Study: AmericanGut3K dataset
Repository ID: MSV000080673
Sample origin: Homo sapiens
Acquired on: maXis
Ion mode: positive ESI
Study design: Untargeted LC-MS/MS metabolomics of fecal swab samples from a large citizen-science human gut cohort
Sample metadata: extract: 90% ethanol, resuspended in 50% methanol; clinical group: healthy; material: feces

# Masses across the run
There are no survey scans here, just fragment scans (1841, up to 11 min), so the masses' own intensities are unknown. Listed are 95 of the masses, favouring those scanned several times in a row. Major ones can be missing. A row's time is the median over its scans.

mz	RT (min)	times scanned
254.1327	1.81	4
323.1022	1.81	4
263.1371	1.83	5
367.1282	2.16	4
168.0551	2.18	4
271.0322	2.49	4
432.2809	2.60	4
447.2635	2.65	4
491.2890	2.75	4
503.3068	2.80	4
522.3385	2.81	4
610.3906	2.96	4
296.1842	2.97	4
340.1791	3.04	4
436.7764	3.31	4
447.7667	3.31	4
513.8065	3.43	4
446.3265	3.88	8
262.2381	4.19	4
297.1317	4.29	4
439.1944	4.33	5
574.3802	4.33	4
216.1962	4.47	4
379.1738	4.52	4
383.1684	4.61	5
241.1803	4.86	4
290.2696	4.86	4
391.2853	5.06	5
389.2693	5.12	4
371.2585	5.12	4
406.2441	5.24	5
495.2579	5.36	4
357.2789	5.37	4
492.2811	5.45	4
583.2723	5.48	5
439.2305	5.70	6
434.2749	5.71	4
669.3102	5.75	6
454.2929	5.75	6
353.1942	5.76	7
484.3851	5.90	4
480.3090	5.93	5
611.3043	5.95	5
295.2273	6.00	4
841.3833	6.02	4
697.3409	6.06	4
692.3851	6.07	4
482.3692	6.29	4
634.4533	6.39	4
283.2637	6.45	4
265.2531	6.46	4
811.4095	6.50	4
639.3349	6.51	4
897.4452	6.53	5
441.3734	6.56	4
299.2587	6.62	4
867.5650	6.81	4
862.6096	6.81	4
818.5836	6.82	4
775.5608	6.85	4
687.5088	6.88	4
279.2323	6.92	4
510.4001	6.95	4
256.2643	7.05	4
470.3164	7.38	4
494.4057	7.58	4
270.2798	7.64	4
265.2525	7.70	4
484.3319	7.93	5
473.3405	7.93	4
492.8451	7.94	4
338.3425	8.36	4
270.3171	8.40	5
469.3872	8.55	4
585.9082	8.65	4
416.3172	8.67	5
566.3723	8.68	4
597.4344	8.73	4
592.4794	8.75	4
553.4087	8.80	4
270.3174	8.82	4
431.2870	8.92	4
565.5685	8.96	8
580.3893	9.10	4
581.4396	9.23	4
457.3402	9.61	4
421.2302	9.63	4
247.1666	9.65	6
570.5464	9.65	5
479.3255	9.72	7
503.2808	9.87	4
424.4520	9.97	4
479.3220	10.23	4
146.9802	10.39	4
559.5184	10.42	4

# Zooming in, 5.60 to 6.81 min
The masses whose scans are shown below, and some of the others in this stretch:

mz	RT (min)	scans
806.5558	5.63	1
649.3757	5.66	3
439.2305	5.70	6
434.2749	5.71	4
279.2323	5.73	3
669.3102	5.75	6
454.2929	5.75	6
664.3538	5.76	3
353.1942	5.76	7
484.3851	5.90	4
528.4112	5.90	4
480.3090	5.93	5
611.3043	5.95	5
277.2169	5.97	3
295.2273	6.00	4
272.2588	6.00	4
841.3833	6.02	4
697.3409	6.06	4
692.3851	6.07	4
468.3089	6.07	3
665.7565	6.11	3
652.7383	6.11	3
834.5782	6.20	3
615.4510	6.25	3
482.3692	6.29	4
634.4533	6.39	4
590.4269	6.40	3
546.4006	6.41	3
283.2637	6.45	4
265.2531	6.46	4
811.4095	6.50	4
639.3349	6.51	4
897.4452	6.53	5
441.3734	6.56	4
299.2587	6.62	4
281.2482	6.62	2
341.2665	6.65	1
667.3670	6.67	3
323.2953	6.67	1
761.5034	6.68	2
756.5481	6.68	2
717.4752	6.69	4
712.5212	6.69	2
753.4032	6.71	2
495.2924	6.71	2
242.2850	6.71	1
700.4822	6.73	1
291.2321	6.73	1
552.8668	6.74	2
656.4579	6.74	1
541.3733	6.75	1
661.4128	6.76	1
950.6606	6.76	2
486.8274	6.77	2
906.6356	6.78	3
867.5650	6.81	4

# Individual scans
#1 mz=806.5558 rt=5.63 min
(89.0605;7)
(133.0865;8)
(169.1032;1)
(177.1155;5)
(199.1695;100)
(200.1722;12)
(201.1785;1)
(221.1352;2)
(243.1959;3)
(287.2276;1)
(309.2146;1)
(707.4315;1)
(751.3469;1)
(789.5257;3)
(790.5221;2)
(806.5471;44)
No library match. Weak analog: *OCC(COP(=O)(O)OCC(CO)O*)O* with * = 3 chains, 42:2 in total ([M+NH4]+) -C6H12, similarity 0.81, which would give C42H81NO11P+. Formula: undetermined. Small ions: 89.0605 C4H9O2+.

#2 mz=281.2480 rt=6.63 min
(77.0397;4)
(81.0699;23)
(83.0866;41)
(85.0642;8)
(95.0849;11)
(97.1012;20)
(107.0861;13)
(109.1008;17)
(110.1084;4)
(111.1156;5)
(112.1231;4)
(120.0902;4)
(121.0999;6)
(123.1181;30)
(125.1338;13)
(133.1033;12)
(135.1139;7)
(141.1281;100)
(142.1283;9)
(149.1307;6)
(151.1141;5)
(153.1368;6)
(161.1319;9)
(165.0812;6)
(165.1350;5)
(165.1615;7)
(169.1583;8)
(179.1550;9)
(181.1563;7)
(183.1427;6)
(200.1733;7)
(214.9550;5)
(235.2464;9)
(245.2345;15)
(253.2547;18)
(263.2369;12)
The ion is C18H33O2+. This scan alone may not settle the call. Confidence 0.97.
Annotated peaks:
- 81.0699 C6H9+
- 85.0642 C5H9O+ (C13H24O lost)
- 95.0849 C7H11+ (C11H22O2 lost)
- 97.1012 C7H13+ (C11H20O2 lost)
- 107.0861 C8H11+ (C10H22O2 lost)
- 109.1008 C8H13+ (C10H20O2 lost)
- 111.1156 C8H15+ (C10H18O2 lost)
- 121.0999 C9H13+ (C9H20O2 lost)
- 141.1281 C9H17O+ (C9H16O lost)
- 169.1583 C11H21O+ (C7H12O lost)
- 263.2369 C18H31O+ (H2O lost)

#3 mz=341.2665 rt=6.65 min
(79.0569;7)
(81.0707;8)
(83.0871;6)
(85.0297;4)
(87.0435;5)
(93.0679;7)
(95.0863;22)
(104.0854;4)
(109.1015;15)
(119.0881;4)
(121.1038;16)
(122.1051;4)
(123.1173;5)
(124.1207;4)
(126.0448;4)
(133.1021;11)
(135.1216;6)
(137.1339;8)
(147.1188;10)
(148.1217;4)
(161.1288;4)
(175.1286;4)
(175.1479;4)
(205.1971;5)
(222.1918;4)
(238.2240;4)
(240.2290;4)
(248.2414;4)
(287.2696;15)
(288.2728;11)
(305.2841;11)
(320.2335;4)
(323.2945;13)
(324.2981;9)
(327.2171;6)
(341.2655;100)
Ion formula probably C20H37O4+. This scan alone may not settle the call.

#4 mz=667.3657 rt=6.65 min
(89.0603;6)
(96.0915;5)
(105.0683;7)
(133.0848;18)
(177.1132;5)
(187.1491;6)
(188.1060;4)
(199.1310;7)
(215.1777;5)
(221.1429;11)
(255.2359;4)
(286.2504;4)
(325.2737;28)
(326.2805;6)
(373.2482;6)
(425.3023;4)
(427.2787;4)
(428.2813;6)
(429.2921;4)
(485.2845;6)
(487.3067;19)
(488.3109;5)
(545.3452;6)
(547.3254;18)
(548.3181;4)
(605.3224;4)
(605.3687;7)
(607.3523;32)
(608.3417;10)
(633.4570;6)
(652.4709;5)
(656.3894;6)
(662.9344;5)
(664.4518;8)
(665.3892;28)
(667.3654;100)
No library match. Formula: undetermined. Small ions: 89.0603 C4H9O2+. Possible markers: 89.0603 (polyethylene glycol unit).

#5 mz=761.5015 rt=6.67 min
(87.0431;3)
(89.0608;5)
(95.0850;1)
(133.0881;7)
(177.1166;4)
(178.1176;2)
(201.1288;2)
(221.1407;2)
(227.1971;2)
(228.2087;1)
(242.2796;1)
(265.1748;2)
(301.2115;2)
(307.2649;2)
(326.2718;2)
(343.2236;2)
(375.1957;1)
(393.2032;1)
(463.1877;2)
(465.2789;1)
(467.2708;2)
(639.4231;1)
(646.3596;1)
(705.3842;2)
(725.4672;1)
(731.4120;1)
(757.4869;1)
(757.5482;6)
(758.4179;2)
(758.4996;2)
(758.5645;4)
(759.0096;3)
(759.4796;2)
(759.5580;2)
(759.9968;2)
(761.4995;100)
Ion formula probably C40H73O13+. This scan alone may not settle the call.

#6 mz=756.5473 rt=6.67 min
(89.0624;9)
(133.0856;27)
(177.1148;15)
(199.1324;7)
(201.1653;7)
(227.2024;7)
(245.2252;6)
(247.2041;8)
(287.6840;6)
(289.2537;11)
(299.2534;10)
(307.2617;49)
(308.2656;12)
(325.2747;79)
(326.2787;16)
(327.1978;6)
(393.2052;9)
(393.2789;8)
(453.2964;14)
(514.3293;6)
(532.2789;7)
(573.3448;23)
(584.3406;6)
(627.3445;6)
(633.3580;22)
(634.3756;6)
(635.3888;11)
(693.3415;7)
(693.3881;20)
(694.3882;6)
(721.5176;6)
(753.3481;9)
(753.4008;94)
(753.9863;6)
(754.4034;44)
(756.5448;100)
C38H78NO13+; most likely C38H74O13 as [M+NH4]+. No structure assigned.

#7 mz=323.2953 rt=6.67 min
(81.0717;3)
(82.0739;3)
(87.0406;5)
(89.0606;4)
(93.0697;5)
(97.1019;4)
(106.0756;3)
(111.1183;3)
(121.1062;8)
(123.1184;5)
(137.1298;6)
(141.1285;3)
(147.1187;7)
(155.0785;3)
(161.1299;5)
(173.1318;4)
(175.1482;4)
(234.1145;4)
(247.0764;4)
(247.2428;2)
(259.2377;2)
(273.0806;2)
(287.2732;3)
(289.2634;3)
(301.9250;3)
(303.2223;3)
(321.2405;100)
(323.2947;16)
The ion is C21H39O2+. This scan alone may not settle the call. Some main peaks are unassigned, so the spectrum may be mixed.

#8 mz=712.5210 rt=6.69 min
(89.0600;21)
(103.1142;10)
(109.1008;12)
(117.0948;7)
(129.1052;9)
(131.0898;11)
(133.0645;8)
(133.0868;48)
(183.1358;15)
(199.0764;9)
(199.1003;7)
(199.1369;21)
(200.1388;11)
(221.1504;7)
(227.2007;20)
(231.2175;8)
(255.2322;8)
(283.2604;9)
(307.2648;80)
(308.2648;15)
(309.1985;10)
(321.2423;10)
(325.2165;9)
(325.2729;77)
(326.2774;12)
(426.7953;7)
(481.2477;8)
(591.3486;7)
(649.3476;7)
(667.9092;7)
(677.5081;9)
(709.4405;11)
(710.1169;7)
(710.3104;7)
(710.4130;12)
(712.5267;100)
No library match. Formula: undetermined. Small ions: 109.1008 C8H13+, 89.0600 C4H9O2+. Possible markers: 89.0600 (polyethylene glycol unit).

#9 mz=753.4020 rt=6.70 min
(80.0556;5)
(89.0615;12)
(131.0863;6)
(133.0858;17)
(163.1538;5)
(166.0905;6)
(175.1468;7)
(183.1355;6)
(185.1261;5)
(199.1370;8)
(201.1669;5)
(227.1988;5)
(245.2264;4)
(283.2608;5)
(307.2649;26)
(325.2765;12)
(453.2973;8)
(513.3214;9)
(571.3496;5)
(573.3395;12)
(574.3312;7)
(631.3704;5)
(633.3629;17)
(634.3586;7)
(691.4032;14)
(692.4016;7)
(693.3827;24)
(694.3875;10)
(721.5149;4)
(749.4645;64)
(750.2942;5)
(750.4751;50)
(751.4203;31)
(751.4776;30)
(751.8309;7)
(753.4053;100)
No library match. Formula: undetermined. Mass differences fit C2H4O2 to 693.3827, C6H12O6 to 573.3395.

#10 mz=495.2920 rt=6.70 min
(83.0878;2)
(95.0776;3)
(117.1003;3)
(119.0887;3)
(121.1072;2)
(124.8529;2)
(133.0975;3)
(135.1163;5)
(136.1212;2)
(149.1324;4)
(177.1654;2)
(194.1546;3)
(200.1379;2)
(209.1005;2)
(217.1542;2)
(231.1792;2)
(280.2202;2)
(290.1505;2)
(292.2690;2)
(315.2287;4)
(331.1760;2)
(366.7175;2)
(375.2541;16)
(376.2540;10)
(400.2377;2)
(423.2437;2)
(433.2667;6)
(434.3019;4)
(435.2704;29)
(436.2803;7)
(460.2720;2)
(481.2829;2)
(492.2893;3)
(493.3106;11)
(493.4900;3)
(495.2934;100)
Ion formula probably C25H44NaO8+. Confidence 0.58.
Annotated peaks:
- 135.1163 C10H15+
- 149.1324 C11H17+
- 209.1005 C8H17O6+
- 315.2287 C19H32NaO2+ (C6H12O6 lost)
- 331.1760 C16H27O7+ (C9H17NaO lost)
- 375.2541 C23H35O4+
- 435.2704 C23H40NaO6+ (C2H4O2 lost)
- 495.2934 C25H44NaO8+ (precursor)

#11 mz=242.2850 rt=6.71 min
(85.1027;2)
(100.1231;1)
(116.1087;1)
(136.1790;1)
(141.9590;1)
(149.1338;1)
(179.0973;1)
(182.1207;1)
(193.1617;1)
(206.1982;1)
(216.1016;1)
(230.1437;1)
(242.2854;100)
Ion formula probably C16H36N+.

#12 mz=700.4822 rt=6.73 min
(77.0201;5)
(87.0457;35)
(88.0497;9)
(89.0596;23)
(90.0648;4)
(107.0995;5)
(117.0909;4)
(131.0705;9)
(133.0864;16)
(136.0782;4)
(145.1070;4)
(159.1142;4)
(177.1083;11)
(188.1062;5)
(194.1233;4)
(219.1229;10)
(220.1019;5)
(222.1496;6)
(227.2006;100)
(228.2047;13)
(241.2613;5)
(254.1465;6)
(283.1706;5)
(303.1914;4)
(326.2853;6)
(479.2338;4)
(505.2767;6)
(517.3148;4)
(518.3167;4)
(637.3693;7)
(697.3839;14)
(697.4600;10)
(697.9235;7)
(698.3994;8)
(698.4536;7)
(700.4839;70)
Tentatively CCCCCCCCCCCC(=O)OCCOCCOCCOCCOCCOCCOCCOCCOCCOCCOC(C)=O or a related isomer (C34H66O13, [M+NH4]+). This scan alone may not settle the call. Confidence 0.69.
Annotated peaks:
- 89.0596 C4H9O2+
- 131.0705 C6H11O3+
- 188.1062 C12H14NO+
- 219.1229 C10H19O5+
- 222.1496 C13H20NO2+
- 227.2006 C14H27O2+
- 326.2853 C23H36N+
- 518.3167 C22H48NO12+ (C12H22O lost)
- 700.4839 C34H70NO13+ (precursor)

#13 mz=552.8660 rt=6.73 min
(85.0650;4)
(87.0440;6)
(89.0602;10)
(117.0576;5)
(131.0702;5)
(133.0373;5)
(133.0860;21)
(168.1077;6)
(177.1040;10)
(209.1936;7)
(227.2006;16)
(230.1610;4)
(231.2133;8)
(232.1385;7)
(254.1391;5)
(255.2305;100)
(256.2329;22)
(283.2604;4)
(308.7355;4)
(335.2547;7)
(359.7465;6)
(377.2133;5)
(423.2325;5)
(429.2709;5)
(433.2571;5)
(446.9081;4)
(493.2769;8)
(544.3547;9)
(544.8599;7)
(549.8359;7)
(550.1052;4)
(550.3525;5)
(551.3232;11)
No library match. Formula: undetermined. Small ions: 89.0602 C4H9O2+, 87.0440 C4H7O2+.

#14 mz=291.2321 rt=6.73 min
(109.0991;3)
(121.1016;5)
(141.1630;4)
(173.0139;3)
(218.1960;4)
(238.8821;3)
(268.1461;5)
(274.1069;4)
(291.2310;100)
Ion formula probably C19H31O2+.

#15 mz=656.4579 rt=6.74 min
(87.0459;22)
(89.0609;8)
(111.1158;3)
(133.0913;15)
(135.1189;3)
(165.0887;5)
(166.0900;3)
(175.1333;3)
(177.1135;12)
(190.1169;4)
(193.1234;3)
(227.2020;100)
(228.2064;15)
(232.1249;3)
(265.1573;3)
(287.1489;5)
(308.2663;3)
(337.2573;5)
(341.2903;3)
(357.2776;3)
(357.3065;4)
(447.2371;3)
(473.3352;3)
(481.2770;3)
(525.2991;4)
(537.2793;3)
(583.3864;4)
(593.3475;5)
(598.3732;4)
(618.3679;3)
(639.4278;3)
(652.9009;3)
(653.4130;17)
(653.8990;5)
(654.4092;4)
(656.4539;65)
The ion is C32H66NO12+. This scan alone may not settle the call.

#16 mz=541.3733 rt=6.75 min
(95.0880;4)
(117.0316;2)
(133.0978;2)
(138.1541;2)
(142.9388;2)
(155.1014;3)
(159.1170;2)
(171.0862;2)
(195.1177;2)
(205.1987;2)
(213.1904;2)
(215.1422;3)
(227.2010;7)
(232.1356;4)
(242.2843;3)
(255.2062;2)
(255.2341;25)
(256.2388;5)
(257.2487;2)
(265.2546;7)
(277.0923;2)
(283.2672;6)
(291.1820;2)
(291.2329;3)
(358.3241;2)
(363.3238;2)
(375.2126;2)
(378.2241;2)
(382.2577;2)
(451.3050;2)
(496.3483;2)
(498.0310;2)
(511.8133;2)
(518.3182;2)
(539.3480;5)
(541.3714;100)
Ion formula probably C30H53O8+. This scan alone may not settle the call.

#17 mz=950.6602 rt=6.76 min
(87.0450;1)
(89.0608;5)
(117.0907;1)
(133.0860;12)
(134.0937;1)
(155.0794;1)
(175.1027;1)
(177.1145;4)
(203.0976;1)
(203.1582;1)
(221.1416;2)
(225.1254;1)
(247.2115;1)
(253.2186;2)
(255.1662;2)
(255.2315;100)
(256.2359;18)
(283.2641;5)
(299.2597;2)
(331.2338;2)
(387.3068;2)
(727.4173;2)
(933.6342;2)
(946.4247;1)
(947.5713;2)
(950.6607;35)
[M+NH4]+ of C46H92O18; probably CCCCCCCCCCCCCC(=O)OCCOCCOCCOCCOCCOCCOCCOCCOCCOCCOCCOCCOCCOCCOCCOCCO or a near isomer. Confidence 0.72. Class: Fatty Acyls.
Annotated peaks:
- 255.2315 C16H31O2+
- 283.2641 C18H35O2+
- 950.6607 C46H96NO18+ (precursor)

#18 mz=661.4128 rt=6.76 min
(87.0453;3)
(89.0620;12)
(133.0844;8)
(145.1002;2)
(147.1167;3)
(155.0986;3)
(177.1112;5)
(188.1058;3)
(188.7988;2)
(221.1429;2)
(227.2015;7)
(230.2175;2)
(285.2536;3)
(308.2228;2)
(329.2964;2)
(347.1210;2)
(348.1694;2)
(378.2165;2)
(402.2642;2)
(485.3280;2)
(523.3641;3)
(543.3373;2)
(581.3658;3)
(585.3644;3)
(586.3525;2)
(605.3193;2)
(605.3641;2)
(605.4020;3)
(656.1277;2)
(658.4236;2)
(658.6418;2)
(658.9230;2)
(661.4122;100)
Ion formula probably C34H61O12+. This scan alone may not settle the call.

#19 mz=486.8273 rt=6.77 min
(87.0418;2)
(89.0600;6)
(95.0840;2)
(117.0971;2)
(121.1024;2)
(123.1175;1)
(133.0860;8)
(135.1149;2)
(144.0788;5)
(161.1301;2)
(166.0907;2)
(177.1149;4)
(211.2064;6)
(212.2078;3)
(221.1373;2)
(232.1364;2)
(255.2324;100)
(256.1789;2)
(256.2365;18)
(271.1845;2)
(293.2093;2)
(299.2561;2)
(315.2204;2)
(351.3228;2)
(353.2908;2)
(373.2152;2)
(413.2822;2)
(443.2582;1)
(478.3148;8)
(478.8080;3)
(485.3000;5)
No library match. Formula: undetermined. Small ions: 89.0600 C4H9O2+.

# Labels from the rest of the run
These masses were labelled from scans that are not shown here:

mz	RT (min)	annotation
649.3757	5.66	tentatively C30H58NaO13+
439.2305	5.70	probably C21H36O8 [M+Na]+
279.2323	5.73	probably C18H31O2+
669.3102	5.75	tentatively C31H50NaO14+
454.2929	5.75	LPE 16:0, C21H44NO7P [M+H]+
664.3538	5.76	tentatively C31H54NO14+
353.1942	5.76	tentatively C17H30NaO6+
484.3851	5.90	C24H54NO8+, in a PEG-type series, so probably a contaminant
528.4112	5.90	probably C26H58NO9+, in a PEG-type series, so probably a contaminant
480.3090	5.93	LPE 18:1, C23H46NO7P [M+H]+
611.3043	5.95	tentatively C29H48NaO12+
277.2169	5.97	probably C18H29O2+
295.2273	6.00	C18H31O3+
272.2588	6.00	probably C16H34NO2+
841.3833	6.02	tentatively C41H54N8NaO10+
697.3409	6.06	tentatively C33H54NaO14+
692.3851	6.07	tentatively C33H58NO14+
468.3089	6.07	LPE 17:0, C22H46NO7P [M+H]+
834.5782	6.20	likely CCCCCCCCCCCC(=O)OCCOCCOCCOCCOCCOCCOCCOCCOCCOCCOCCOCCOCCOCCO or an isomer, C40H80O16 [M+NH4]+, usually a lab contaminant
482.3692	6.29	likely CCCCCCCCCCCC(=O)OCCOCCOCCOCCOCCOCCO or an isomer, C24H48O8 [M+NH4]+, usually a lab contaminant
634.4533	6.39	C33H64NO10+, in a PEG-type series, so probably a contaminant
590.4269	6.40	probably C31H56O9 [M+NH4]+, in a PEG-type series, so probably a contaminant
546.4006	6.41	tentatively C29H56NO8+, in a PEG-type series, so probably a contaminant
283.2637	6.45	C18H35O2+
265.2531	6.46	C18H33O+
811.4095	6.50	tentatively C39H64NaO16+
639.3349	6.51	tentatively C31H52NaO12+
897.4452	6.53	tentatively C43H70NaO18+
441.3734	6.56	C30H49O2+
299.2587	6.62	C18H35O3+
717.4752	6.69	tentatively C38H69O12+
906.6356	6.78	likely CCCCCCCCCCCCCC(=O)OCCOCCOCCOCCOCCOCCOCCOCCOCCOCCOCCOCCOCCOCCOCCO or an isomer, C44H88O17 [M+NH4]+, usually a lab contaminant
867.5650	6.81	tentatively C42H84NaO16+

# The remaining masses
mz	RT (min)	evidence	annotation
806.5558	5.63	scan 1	unassigned
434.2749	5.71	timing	probably [M+NH4]+ of the molecule that gives 439.2305 (C21H36O8)
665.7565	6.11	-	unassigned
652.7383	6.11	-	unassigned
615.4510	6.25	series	likely an ethoxylated polymer, in a series with steps of C2H4O
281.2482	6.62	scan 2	probably C18H33O2+
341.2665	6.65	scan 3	tentatively C20H37O4+
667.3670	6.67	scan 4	unassigned
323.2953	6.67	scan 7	probably C21H39O2+ (the spectrum may be mixed)
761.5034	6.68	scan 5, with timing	tentatively C40H73O13+, though it may just be [M+Na]+ of the molecule that gives 756.5481 (C38H74O13)
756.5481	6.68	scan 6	probably C38H74O13 [M+NH4]+
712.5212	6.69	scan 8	unassigned
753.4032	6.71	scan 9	unassigned
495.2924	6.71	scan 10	tentatively C25H44NaO8+
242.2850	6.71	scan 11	tentatively C16H36N+
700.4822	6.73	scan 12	tentatively CCCCCCCCCCCC(=O)OCCOCCOCCOCCOCCOCCOCCOCCOCCOCCOC(C)=O or an isomer, C34H66O13 [M+NH4]+, usually a lab contaminant
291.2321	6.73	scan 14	tentatively C19H31O2+
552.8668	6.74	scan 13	unassigned
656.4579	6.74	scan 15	probably C32H66NO12+
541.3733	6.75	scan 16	tentatively C30H53O8+
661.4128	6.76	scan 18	tentatively C34H61O12+
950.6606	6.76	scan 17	likely CCCCCCCCCCCCCC(=O)OCCOCCOCCOCCOCCOCCOCCOCCOCCOCCOCCOCCOCCOCCOCCOCCO or an isomer, C46H92O18 [M+NH4]+, usually a lab contaminant
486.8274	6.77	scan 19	unassigned

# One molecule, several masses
- At 5.70 min, 2 masses probably come from one molecule, C21H36O8: 439.2305 [M+Na]+ and 434.2749 [M+NH4]+.